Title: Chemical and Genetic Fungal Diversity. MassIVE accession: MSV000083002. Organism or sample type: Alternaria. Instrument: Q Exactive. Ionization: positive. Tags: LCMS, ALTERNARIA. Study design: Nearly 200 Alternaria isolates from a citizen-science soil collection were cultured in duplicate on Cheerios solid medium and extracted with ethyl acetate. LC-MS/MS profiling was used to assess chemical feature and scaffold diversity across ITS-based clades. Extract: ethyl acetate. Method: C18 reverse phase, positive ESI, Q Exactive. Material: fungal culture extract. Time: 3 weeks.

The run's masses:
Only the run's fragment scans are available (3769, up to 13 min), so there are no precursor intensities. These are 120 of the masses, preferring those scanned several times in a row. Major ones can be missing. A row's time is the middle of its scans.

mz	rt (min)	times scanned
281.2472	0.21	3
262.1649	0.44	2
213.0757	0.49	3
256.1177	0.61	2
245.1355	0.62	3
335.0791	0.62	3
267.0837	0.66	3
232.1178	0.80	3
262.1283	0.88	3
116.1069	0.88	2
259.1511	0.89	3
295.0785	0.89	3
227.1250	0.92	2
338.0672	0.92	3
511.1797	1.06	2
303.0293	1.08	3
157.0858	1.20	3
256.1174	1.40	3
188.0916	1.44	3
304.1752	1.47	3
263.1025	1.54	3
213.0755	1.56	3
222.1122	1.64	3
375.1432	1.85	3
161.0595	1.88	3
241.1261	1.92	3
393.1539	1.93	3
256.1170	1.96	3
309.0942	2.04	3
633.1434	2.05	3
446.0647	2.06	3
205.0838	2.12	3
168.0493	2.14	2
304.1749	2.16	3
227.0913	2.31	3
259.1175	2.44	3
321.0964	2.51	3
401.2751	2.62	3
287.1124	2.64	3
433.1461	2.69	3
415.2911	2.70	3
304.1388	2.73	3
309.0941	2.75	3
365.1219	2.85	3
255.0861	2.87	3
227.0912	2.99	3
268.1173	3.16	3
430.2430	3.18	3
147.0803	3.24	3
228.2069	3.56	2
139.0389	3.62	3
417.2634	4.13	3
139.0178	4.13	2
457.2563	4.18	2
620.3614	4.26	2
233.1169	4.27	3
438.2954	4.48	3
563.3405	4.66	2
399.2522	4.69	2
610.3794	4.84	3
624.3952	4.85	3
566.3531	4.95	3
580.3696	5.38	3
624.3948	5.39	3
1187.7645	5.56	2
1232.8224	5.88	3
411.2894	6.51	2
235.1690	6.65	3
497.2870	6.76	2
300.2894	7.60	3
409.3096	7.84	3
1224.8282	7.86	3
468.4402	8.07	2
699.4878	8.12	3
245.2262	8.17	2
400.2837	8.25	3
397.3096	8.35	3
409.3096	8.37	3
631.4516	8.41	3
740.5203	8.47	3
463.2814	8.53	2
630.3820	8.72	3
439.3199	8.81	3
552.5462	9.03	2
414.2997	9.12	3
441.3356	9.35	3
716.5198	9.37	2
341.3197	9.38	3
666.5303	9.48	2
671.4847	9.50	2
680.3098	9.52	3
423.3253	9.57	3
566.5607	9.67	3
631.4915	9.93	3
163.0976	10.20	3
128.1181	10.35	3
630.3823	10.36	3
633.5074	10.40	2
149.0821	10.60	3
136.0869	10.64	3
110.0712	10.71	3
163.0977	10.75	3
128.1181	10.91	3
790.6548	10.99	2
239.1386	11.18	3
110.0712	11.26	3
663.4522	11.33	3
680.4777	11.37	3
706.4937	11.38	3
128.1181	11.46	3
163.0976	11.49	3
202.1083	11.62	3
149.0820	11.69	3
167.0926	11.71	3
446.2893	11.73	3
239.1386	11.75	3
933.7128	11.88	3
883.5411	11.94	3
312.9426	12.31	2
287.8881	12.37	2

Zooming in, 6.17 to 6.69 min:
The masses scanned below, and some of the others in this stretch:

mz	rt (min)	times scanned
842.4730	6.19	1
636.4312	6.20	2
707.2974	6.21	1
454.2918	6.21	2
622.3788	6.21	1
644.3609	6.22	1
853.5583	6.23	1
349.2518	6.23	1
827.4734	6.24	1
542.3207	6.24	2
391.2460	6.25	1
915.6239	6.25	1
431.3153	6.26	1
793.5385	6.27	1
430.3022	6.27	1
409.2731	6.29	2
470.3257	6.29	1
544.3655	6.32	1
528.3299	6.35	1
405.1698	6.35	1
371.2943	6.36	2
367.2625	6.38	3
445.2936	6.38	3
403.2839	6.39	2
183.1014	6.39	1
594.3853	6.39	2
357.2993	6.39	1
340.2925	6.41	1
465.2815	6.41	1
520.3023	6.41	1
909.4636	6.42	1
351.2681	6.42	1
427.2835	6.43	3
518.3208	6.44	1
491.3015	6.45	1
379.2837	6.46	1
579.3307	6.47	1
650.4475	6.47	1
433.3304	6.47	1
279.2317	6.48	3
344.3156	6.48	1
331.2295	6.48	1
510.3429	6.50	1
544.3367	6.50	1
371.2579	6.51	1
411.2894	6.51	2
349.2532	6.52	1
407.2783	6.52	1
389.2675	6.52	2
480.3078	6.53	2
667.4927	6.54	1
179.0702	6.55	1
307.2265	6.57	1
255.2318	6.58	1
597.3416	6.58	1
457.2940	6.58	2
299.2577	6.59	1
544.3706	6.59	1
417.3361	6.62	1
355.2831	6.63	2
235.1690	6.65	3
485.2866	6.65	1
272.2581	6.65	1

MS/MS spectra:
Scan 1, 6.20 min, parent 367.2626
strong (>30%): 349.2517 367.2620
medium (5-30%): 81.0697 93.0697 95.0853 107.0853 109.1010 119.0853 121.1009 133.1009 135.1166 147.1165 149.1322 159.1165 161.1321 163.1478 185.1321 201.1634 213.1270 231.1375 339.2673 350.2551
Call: The ion is C25H35O2+.
Peak assignments: 367.2620 = C25H35O2+ (precursor); 349.2517 = C25H33O+ (loss of H2O); 339.2673 = C24H35O+ (loss of CO); 231.1375 = C15H19O2+; 213.1270 = C15H17O+; 201.1634 = C15H21+; 185.1321 = C14H17+; 163.1478 = C12H19+; 161.1321 = C12H17+; 159.1165 = C12H15+; 149.1322 = C11H17+; 147.1165 = C11H15+; 135.1166 = C10H15+; 133.1009 = C10H13+; 119.0853 = C9H11+; 109.1010 = C8H13+; 107.0853 = C8H11+; 95.0853 = C7H11+; 93.0697 = C7H9+; 81.0697 = C6H9+

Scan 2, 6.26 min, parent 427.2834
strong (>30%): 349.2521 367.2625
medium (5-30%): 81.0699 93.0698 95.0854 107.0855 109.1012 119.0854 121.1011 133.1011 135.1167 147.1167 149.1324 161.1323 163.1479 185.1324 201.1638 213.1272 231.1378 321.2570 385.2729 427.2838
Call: The ion is C27H39O4+.
Peak assignments: 427.2838 = C27H39O4+ (precursor); 385.2729 = C25H37O3+ (loss of C2H2O); 367.2625 = C25H35O2+ (loss of C2H4O2); 349.2521 = C25H33O+ (loss of C2H6O3); 321.2570 = C24H33+; 231.1378 = C15H19O2+; 213.1272 = C15H17O+; 201.1638 = C15H21+; 185.1324 = C14H17+; 163.1479 = C12H19+; 161.1323 = C12H17+; 149.1324 = C11H17+; 147.1167 = C11H15+; 135.1167 = C10H15+; 133.1011 = C10H13+; 119.0854 = C9H11+; 109.1012 = C8H13+; 107.0855 = C8H11+; 95.0854 = C7H11+; 93.0698 = C7H9+; 81.0699 = C6H9+

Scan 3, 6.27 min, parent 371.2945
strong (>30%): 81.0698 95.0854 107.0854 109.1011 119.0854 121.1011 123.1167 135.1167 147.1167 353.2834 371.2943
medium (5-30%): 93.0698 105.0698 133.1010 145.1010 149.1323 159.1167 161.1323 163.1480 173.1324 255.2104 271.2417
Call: The ion is C25H39O2+.
Peak assignments: 371.2943 = C25H39O2+ (precursor); 353.2834 = C25H37O+ (loss of H2O); 271.2417 = C20H31+; 255.2104 = C19H27+; 173.1324 = C13H17+; 163.1480 = C12H19+; 161.1323 = C12H17+; 159.1167 = C12H15+; 149.1323 = C11H17+; 147.1167 = C11H15+; 145.1010 = C11H13+; 135.1167 = C10H15+; 133.1010 = C10H13+; 123.1167 = C9H15+; 119.0854 = C9H11+; 109.1011 = C8H13+; 107.0854 = C8H11+; 105.0698 = C8H9+; 95.0854 = C7H11+; 93.0698 = C7H9+; 81.0698 = C6H9+

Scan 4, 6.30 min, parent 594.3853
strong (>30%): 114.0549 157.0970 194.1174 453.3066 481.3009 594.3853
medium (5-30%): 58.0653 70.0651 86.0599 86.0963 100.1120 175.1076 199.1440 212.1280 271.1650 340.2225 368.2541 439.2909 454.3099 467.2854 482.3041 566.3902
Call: C30H52N5O7+; most likely C30H51N5O7 as [M+H]+. No structure assigned. Likely class: Peptidomimetics.
Peak assignments: 594.3853 = C30H52N5O7+ (precursor); 566.3902 = C29H52N5O6+ (loss of CO); 481.3009 = C24H41N4O6+; 467.2854 = C23H39N4O6+; 453.3066 = C23H41N4O5+; 439.2909 = C22H39N4O5+; 368.2541 = C19H34N3O4+; 340.2225 = C17H30N3O4+; 271.1650 = C13H23N2O4+; 212.1280 = C11H18NO3+; 199.1440 = C10H19N2O2+; 194.1174 = C11H16NO2+; 175.1076 = C7H15N2O3+; 157.0970 = C7H13N2O2+; 114.0549 = C5H8NO2+; 100.1120 = C6H14N+; 86.0963 = C5H12N+; 86.0599 = C4H8NO+; 70.0651 = C4H8N+; 58.0653 = C3H8N+
Candidates for C30H51N5O7 [M+H]+, with the chance of each: Destruxin B, CCC(C)C1N=C(O)C2CCCN2C(=O)C(CC(C)C)OC(=O)CCN=C(O)C(C)N(C)C(=O)C(C(C)C)N(C)C1=O: 10%; Bursaphelocide-B, CCC(C)C1N=C(O)C2CCCN2C(=O)C(C(C)CC)OC(=O)CCN=C(O)C(C)N(C)C(=O)C(C(C)C)N(C)C1=O: 5%; none of these: 85%

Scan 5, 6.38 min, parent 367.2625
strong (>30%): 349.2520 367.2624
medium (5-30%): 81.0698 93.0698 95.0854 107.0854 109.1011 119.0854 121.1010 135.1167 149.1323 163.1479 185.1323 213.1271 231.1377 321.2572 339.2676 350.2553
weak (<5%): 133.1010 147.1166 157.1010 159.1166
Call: The ion is C25H35O2+.
Peak assignments: 367.2624 = C25H35O2+ (precursor); 349.2520 = C25H33O+ (loss of H2O); 339.2676 = C24H35O+ (loss of CO); 321.2572 = C24H33+ (loss of CH2O2); 231.1377 = C15H19O2+; 213.1271 = C15H17O+; 185.1323 = C14H17+; 163.1479 = C12H19+; 159.1166 = C12H15+; 157.1010 = C12H13+; 149.1323 = C11H17+; 147.1166 = C11H15+; 135.1167 = C10H15+; 133.1010 = C10H13+; 119.0854 = C9H11+; 109.1011 = C8H13+; 107.0854 = C8H11+; 95.0854 = C7H11+; 93.0698 = C7H9+; 81.0698 = C6H9+

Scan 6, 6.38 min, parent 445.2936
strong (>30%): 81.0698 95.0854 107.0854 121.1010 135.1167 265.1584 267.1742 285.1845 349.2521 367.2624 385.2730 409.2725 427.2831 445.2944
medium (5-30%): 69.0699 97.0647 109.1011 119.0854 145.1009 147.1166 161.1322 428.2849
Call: The ion is C27H41O5+.
Peak assignments: 445.2944 = C27H41O5+ (precursor); 427.2831 = C27H39O4+ (loss of H2O); 409.2725 = C27H37O3+ (loss of 2 H2O); 385.2730 = C25H37O3+ (loss of C2H4O2); 367.2624 = C25H35O2+ (loss of C2H6O3); 349.2521 = C25H33O+; 285.1845 = C19H25O2+; 267.1742 = C19H23O+; 161.1322 = C12H17+; 147.1166 = C11H15+; 145.1009 = C11H13+; 135.1167 = C10H15+; 119.0854 = C9H11+; 109.1011 = C8H13+; 107.0854 = C8H11+; 97.0647 = C6H9O+; 95.0854 = C7H11+; 81.0698 = C6H9+; 69.0699 = C5H9+

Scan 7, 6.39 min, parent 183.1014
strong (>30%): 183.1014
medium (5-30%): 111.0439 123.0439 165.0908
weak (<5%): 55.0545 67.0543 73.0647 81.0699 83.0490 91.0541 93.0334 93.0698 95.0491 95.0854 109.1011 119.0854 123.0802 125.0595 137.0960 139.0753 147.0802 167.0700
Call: C10H15O3+; most likely C10H14O3 as [M+H]+. No structure assigned.
Peak assignments: 183.1014 = C10H15O3+ (precursor); 167.0700 = C9H11O3+ (loss of CH4); 165.0908 = C10H13O2+ (loss of H2O); 147.0802 = C10H11O+ (loss of 2 H2O); 139.0753 = C8H11O2+ (loss of C2H4O); 137.0960 = C9H13O+ (loss of CH2O2); 125.0595 = C7H9O2+ (loss of C3H6O); 123.0802 = C8H11O+ (loss of C2H4O2); 123.0439 = C7H7O2+ (loss of C3H8O); 119.0854 = C9H11+ (loss of CH2O2 + H2O); 111.0439 = C6H7O2+ (loss of C4H8O); 109.1011 = C8H13+ (loss of C2H2O3); 95.0854 = C7H11+ (loss of C3H4O3); 95.0491 = C6H7O+ (loss of C4H8O2); 93.0698 = C7H9+ (loss of C3H6O3); 93.0334 = C6H5O+ (loss of C4H10O2); 91.0541 = C7H7+ (loss of C3H8O3); 83.0490 = C5H7O+; 81.0699 = C6H9+; 73.0647 = C4H9O+; 67.0543 = C5H7+; 55.0545 = C4H7+

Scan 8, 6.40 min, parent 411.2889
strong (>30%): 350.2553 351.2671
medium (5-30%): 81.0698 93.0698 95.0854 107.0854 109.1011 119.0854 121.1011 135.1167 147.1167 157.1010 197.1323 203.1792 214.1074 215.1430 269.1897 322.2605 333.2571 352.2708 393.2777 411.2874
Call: The ion is C27H39O3+.
Peak assignments: 411.2874 = C27H39O3+ (precursor); 393.2777 = C27H37O2+ (loss of H2O); 351.2671 = C25H35O+ (loss of C2H4O2); 333.2571 = C25H33+ (loss of C2H6O3); 269.1897 = C19H25O+; 215.1430 = C15H19O+; 203.1792 = C15H23+; 197.1323 = C15H17+; 157.1010 = C12H13+; 147.1167 = C11H15+; 135.1167 = C10H15+; 119.0854 = C9H11+; 109.1011 = C8H13+; 107.0854 = C8H11+; 95.0854 = C7H11+; 93.0698 = C7H9+; 81.0698 = C6H9+
Candidates, with the chance of each: CC(=O)OC1CCC2(C)C3CCC4(C)C(CC5CCCCC54C(C)=O)C3CC3OC32C1 as [M+H-H2O]+: 15%; CC(=O)OC1CCC2(C)C(=CCC3C2CCC2(C)C3CC3CC=CCC32C(C)=O)C1 as [M+H]+: 14%; CC(=O)OC1CC2C3(C)CCCC(C)(C)C3CCC2(C)C2CC=C(C=O)C(C=O)C12C as [M+H-H2O]+: 6%; none of these: 65%

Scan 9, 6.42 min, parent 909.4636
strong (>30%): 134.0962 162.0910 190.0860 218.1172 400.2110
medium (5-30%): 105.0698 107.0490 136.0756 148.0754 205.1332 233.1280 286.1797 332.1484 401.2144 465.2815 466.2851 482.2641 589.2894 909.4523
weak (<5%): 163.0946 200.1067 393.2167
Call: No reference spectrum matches. No formula scored well. Small ions: 136.0756 C8H10NO+, 134.0962 C9H12N+, 107.0490 C7H7O+, 105.0698 C8H9+.

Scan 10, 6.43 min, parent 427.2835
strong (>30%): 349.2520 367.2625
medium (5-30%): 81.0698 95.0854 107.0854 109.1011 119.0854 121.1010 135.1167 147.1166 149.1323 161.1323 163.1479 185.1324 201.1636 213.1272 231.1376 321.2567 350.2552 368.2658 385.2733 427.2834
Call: The ion is C27H39O4+.
Peak assignments: 427.2834 = C27H39O4+ (precursor); 385.2733 = C25H37O3+ (loss of C2H2O); 367.2625 = C25H35O2+ (loss of C2H4O2); 349.2520 = C25H33O+ (loss of C2H6O3); 321.2567 = C24H33+; 231.1376 = C15H19O2+; 213.1272 = C15H17O+; 201.1636 = C15H21+; 185.1324 = C14H17+; 163.1479 = C12H19+; 161.1323 = C12H17+; 149.1323 = C11H17+; 147.1166 = C11H15+; 135.1167 = C10H15+; 119.0854 = C9H11+; 109.1011 = C8H13+; 107.0854 = C8H11+; 95.0854 = C7H11+; 81.0698 = C6H9+

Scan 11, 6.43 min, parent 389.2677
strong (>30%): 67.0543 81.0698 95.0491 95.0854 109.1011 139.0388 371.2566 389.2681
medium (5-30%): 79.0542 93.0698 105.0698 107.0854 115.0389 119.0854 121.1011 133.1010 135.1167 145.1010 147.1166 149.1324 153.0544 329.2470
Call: The ion is C24H37O4+.
Peak assignments: 389.2681 = C24H37O4+ (precursor); 371.2566 = C24H35O3+ (loss of H2O); 329.2470 = C22H33O2+ (loss of C2H4O2); 153.0544 = C8H9O3+; 149.1324 = C11H17+; 147.1166 = C11H15+; 145.1010 = C11H13+; 139.0388 = C7H7O3+; 135.1167 = C10H15+; 133.1010 = C10H13+; 119.0854 = C9H11+; 115.0389 = C5H7O3+; 109.1011 = C8H13+; 107.0854 = C8H11+; 105.0698 = C8H9+; 95.0854 = C7H11+; 95.0491 = C6H7O+; 93.0698 = C7H9+; 81.0698 = C6H9+; 79.0542 = C6H7+; 67.0543 = C5H7+

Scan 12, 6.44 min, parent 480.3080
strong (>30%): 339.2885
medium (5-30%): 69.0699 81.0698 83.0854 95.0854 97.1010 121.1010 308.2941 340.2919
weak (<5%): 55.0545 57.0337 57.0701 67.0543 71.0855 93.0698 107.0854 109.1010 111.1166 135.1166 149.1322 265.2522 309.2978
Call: Level 3: LPE 18:1 | C23H46NO7P | [M+H]+.
Peak assignments: 339.2885 = C21H39O3+; 308.2941 = C20H38NO+; 135.1166 = C10H15+; 109.1010 = C8H13+; 97.1010 = C7H13+; 95.0854 = C7H11+; 83.0854 = C6H11+; 81.0698 = C6H9+; 69.0699 = C5H9+; 67.0543 = C5H7+; 57.0701 = C4H9+; 57.0337 = C3H5O+

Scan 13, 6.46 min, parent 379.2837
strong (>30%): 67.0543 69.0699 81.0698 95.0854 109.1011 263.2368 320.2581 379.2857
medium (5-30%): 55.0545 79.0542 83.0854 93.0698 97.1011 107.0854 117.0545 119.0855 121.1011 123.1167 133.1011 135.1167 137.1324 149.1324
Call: The ion is C23H39O4+.
Peak assignments: 379.2857 = C23H39O4+ (precursor); 263.2368 = C18H31O+; 149.1324 = C11H17+; 137.1324 = C10H17+; 135.1167 = C10H15+; 133.1011 = C10H13+; 123.1167 = C9H15+; 119.0855 = C9H11+; 117.0545 = C5H9O3+; 109.1011 = C8H13+; 107.0854 = C8H11+; 97.1011 = C7H13+; 95.0854 = C7H11+; 93.0698 = C7H9+; 83.0854 = C6H11+; 81.0698 = C6H9+; 79.0542 = C6H7+; 69.0699 = C5H9+; 67.0543 = C5H7+; 55.0545 = C4H7+

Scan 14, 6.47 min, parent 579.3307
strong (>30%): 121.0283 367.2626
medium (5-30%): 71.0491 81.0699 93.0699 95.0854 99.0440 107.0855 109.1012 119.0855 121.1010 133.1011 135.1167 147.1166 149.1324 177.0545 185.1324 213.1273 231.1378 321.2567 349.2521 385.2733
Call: Best ion formula, uncertain: C35H47O7+.
Peak assignments: 385.2733 = C25H37O3+; 367.2626 = C25H35O2+; 349.2521 = C25H33O+; 321.2567 = C24H33+; 231.1378 = C15H19O2+; 213.1273 = C15H17O+; 185.1324 = C14H17+; 177.0545 = C10H9O3+; 149.1324 = C11H17+; 147.1166 = C11H15+; 135.1167 = C10H15+; 133.1011 = C10H13+; 121.0283 = C7H5O2+; 119.0855 = C9H11+; 109.1012 = C8H13+; 107.0855 = C8H11+; 99.0440 = C5H7O2+; 95.0854 = C7H11+; 93.0699 = C7H9+; 81.0699 = C6H9+; 71.0491 = C4H7O+

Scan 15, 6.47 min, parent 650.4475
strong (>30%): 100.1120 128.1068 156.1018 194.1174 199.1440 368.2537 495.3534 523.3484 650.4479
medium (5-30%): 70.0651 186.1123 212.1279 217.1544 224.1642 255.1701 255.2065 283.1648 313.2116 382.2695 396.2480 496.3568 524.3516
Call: C34H60N5O7+; most likely C34H59N5O7 as [M+H]+. No structure assigned.
Peak assignments: 650.4479 = C34H60N5O7+ (precursor); 523.3484 = C27H47N4O6+; 495.3534 = C26H47N4O5+; 396.2480 = C20H34N3O5+; 382.2695 = C20H36N3O4+; 368.2537 = C19H34N3O4+; 313.2116 = C16H29N2O4+; 283.1648 = C14H23N2O4+; 255.2065 = C14H27N2O2+; 255.1701 = C13H23N2O3+; 224.1642 = C13H22NO2+; 217.1544 = C10H21N2O3+; 212.1279 = C11H18NO3+; 199.1440 = C10H19N2O2+; 194.1174 = C11H16NO2+; 186.1123 = C9H16NO3+; 156.1018 = C8H14NO2+; 128.1068 = C7H14NO+; 100.1120 = C6H14N+; 70.0651 = C4H8N+

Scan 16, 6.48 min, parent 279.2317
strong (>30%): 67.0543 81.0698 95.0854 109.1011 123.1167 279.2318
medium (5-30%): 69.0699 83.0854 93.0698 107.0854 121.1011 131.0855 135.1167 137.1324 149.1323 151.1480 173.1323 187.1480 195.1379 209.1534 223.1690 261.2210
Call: The ion is C18H31O2+. Likely class: Fatty Acyls.
Peak assignments: 279.2318 = C18H31O2+ (precursor); 261.2210 = C18H29O+ (loss of H2O); 223.1690 = C14H23O2+ (loss of C4H8); 209.1534 = C13H21O2+ (loss of C5H10); 195.1379 = C12H19O2+ (loss of C6H12); 151.1480 = C11H19+; 149.1323 = C11H17+; 137.1324 = C10H17+; 135.1167 = C10H15+; 131.0855 = C10H11+; 123.1167 = C9H15+; 109.1011 = C8H13+; 107.0854 = C8H11+; 95.0854 = C7H11+; 93.0698 = C7H9+; 83.0854 = C6H11+; 81.0698 = C6H9+; 69.0699 = C5H9+; 67.0543 = C5H7+

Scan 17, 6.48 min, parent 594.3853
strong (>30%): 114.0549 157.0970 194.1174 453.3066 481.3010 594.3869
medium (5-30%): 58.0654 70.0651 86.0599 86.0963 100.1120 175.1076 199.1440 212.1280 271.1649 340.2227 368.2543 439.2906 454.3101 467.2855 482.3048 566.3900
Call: C30H52N5O7+; most likely C30H51N5O7 as [M+H]+. No structure assigned.
Peak assignments: 594.3869 = C30H52N5O7+ (precursor); 566.3900 = C29H52N5O6+ (loss of CO); 481.3010 = C24H41N4O6+; 467.2855 = C23H39N4O6+; 453.3066 = C23H41N4O5+; 439.2906 = C22H39N4O5+; 368.2543 = C19H34N3O4+; 340.2227 = C17H30N3O4+; 271.1649 = C13H23N2O4+; 212.1280 = C11H18NO3+; 199.1440 = C10H19N2O2+; 194.1174 = C11H16NO2+; 175.1076 = C7H15N2O3+; 157.0970 = C7H13N2O2+; 114.0549 = C5H8NO2+; 100.1120 = C6H14N+; 86.0963 = C5H12N+; 86.0599 = C4H8NO+; 70.0651 = C4H8N+; 58.0654 = C3H8N+
Candidates for C30H51N5O7 [M+H]+, with the chance of each: Destruxin B, CCC(C)C1N=C(O)C2CCCN2C(=O)C(CC(C)C)OC(=O)CCN=C(O)C(C)N(C)C(=O)C(C(C)C)N(C)C1=O: 10%; Bursaphelocide-B, CCC(C)C1N=C(O)C2CCCN2C(=O)C(C(C)CC)OC(=O)CCN=C(O)C(C)N(C)C(=O)C(C(C)C)N(C)C1=O: 5%; none of these: 85%

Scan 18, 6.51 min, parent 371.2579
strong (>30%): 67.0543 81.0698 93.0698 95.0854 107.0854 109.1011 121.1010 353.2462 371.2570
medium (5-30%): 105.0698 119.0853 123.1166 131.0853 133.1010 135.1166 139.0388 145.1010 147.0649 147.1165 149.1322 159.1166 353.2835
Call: The ion is C24H35O3+.
Peak assignments: 371.2570 = C24H35O3+ (precursor); 353.2462 = C24H33O2+ (loss of H2O); 159.1166 = C12H15+; 149.1322 = C11H17+; 147.1165 = C11H15+; 145.1010 = C11H13+; 139.0388 = C7H7O3+; 135.1166 = C10H15+; 133.1010 = C10H13+; 131.0853 = C10H11+; 123.1166 = C9H15+; 119.0853 = C9H11+; 109.1011 = C8H13+; 107.0854 = C8H11+; 105.0698 = C8H9+; 95.0854 = C7H11+; 93.0698 = C7H9+; 81.0698 = C6H9+; 67.0543 = C5H7+

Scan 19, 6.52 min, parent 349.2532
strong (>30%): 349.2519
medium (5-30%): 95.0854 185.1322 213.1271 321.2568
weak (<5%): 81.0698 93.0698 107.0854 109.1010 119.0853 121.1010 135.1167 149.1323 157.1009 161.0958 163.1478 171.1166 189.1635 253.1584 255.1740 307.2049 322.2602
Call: The ion is C25H33O+.
Peak assignments: 349.2519 = C25H33O+ (precursor); 321.2568 = C24H33+ (loss of CO); 307.2049 = C22H27O+ (loss of C3H6); 255.1740 = C18H23O+ (loss of C7H10); 253.1584 = C18H21O+ (loss of C7H12); 213.1271 = C15H17O+; 189.1635 = C14H21+; 185.1322 = C14H17+; 171.1166 = C13H15+; 163.1478 = C12H19+; 161.0958 = C11H13O+; 157.1009 = C12H13+; 149.1323 = C11H17+; 135.1167 = C10H15+; 119.0853 = C9H11+; 109.1010 = C8H13+; 107.0854 = C8H11+; 95.0854 = C7H11+; 93.0698 = C7H9+; 81.0698 = C6H9+

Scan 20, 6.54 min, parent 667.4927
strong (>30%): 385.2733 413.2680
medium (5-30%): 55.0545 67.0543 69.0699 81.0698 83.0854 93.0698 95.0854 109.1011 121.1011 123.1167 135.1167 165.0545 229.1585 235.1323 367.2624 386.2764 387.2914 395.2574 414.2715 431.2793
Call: Level 4: C42H66O6 | [M+H]+.
Peak assignments: 431.2793 = C26H39O5+; 413.2680 = C26H37O4+; 395.2574 = C26H35O3+; 385.2733 = C25H37O3+; 367.2624 = C25H35O2+; 235.1323 = C14H19O3+; 229.1585 = C16H21O+; 165.0545 = C9H9O3+; 135.1167 = C10H15+; 123.1167 = C9H15+; 109.1011 = C8H13+; 95.0854 = C7H11+; 93.0698 = C7H9+; 83.0854 = C6H11+; 81.0698 = C6H9+; 69.0699 = C5H9+; 67.0543 = C5H7+; 55.0545 = C4H7+

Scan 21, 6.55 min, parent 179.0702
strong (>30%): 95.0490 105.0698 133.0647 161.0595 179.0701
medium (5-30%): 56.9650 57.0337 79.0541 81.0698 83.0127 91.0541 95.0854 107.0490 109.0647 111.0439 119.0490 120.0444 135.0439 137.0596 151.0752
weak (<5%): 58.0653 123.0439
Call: C10H11O3+; most likely C10H10O3 as [M+H]+. No structure assigned.
Peak assignments: 179.0701 = C10H11O3+ (precursor); 161.0595 = C10H9O2+ (loss of H2O); 151.0752 = C9H11O2+ (loss of CO); 137.0596 = C8H9O2+ (loss of C2H2O); 135.0439 = C8H7O2+ (loss of C2H4O); 133.0647 = C9H9O+ (loss of CH2O2); 123.0439 = C7H7O2+ (loss of C3H4O); 119.0490 = C8H7O+ (loss of C2H4O2); 111.0439 = C6H7O2+ (loss of C4H4O); 109.0647 = C7H9O+ (loss of C3H2O2); 107.0490 = C7H7O+ (loss of C3H4O2); 105.0698 = C8H9+ (loss of C2H2O3); 95.0854 = C7H11+ (loss of C3O3); 95.0490 = C6H7O+ (loss of C4H4O2); 91.0541 = C7H7+ (loss of C3H4O3); 83.0127 = C4H3O2+ (loss of C6H8O); 81.0698 = C6H9+ (loss of C4H2O3); 79.0541 = C6H7+; 57.0337 = C3H5O+

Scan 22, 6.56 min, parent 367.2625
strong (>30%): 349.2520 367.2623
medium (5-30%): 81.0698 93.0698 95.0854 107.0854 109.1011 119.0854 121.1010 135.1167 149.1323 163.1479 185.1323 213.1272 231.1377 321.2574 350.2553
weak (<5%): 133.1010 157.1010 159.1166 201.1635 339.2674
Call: The ion is C25H35O2+.
Peak assignments: 367.2623 = C25H35O2+ (precursor); 349.2520 = C25H33O+ (loss of H2O); 339.2674 = C24H35O+ (loss of CO); 321.2574 = C24H33+ (loss of CH2O2); 231.1377 = C15H19O2+; 213.1272 = C15H17O+; 201.1635 = C15H21+; 185.1323 = C14H17+; 163.1479 = C12H19+; 159.1166 = C12H15+; 157.1010 = C12H13+; 149.1323 = C11H17+; 135.1167 = C10H15+; 133.1010 = C10H13+; 119.0854 = C9H11+; 109.1011 = C8H13+; 107.0854 = C8H11+; 95.0854 = C7H11+; 93.0698 = C7H9+; 81.0698 = C6H9+

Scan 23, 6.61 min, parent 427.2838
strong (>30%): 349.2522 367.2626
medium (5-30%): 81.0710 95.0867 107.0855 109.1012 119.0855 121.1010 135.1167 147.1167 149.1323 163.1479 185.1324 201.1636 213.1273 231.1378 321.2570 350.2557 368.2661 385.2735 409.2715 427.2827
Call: The ion is C27H39O4+.
Peak assignments: 427.2827 = C27H39O4+ (precursor); 385.2735 = C25H37O3+ (loss of C2H2O); 367.2626 = C25H35O2+ (loss of C2H4O2); 349.2522 = C25H33O+ (loss of C2H6O3); 321.2570 = C24H33+; 231.1378 = C15H19O2+; 213.1273 = C15H17O+; 201.1636 = C15H21+; 185.1324 = C14H17+; 163.1479 = C12H19+; 149.1323 = C11H17+; 147.1167 = C11H15+; 135.1167 = C10H15+; 119.0855 = C9H11+; 109.1012 = C8H13+; 107.0855 = C8H11+

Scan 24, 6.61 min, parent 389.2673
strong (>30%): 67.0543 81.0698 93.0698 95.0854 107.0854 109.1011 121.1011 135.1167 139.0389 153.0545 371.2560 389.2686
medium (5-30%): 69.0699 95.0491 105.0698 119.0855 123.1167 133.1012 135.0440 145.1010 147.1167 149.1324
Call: The ion is C24H37O4+.
Peak assignments: 389.2686 = C24H37O4+ (precursor); 153.0545 = C8H9O3+; 149.1324 = C11H17+; 147.1167 = C11H15+; 145.1010 = C11H13+; 139.0389 = C7H7O3+; 135.1167 = C10H15+; 135.0440 = C8H7O2+; 133.1012 = C10H13+; 123.1167 = C9H15+; 119.0855 = C9H11+; 109.1011 = C8H13+; 107.0854 = C8H11+; 105.0698 = C8H9+; 95.0854 = C7H11+; 95.0491 = C6H7O+; 93.0698 = C7H9+; 81.0698 = C6H9+; 69.0699 = C5H9+; 67.0543 = C5H7+

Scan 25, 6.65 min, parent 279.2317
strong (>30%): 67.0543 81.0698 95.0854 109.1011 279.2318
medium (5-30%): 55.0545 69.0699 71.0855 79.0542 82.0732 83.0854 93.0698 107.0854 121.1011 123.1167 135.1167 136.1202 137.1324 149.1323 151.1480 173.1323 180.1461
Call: The ion is C18H31O2+.
Peak assignments: 279.2318 = C18H31O2+ (precursor); 151.1480 = C11H19+; 149.1323 = C11H17+; 137.1324 = C10H17+; 135.1167 = C10H15+; 123.1167 = C9H15+; 109.1011 = C8H13+; 107.0854 = C8H11+; 95.0854 = C7H11+; 93.0698 = C7H9+; 83.0854 = C6H11+; 81.0698 = C6H9+; 79.0542 = C6H7+; 71.0855 = C5H11+; 69.0699 = C5H9+; 67.0543 = C5H7+; 55.0545 = C4H7+

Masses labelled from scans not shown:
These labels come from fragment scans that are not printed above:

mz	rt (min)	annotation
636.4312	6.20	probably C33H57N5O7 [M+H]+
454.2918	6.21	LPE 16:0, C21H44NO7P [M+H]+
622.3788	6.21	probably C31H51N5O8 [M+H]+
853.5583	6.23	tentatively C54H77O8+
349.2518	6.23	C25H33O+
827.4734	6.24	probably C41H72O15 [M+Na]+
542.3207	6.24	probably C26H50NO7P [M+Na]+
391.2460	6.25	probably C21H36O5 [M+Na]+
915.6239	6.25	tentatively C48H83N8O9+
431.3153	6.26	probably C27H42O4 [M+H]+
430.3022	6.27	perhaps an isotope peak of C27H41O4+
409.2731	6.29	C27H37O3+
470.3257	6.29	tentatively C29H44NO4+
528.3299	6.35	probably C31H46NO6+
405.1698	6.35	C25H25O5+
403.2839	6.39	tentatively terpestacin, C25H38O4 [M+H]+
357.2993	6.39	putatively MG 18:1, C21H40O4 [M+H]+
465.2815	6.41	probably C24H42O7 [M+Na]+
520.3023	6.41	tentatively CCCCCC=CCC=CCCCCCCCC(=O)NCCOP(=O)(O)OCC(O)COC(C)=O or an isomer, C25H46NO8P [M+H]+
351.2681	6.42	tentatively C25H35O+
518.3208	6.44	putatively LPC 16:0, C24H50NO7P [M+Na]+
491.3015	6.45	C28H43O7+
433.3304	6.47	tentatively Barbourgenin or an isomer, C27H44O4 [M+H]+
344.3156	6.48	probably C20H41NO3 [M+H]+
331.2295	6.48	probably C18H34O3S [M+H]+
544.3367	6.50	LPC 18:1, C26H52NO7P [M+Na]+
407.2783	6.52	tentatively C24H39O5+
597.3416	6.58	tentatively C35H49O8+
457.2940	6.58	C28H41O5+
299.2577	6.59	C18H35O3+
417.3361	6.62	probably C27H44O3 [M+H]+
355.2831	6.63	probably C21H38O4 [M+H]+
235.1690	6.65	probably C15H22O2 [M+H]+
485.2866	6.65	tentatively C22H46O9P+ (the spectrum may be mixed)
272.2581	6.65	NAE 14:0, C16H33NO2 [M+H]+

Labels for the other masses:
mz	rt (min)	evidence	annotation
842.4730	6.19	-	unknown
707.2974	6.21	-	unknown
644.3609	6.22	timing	probably [M+Na]+ of the molecule that gives 622.3788 (C31H51N5O8)
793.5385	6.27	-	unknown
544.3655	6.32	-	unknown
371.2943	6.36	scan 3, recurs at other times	C25H39O2+ (perhaps background, or a peak's tail)
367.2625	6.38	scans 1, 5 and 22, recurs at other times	C25H35O2+ (perhaps background, or a peak's tail)
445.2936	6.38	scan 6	C27H41O5+
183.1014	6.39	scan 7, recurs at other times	probably C10H14O3 [M+H]+ (perhaps background, or a peak's tail)
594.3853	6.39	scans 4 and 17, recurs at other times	probably C30H51N5O7 [M+H]+ (perhaps background, or a peak's tail)
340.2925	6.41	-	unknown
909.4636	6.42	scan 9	unknown
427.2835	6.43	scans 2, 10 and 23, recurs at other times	C27H39O4+ (perhaps background, or a peak's tail)
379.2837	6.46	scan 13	C23H39O4+
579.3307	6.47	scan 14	tentatively C35H47O7+
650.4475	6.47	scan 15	probably C34H59N5O7 [M+H]+
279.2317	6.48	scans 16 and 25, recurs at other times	C18H31O2+ (perhaps background, or a peak's tail)
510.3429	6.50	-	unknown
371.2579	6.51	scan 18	C24H35O3+
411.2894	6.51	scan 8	C27H39O3+
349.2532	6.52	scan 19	C25H33O+
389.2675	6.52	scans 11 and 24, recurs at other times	C24H37O4+ (perhaps background, or a peak's tail)
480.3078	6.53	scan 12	LPE 18:1, C23H46NO7P [M+H]+
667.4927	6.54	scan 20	probably C42H66O6 [M+H]+
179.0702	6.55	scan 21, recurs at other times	probably C10H10O3 [M+H]+ (perhaps background, or a peak's tail)
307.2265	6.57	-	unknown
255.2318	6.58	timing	probably [M+H-NH3]+ of the molecule that gives 272.2581 (NAE 14:0)
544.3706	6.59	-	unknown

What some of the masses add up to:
- At 6.21 min, 2 masses probably come from one molecule, C31H51N5O8: 622.3788 [M+H]+ and 644.3609 [M+Na]+.
- At 6.65 min, 2 masses probably come from one molecule, NAE 14:0 (C16H33NO2): 272.2581 [M+H]+ and 255.2318 [M+H-NH3]+.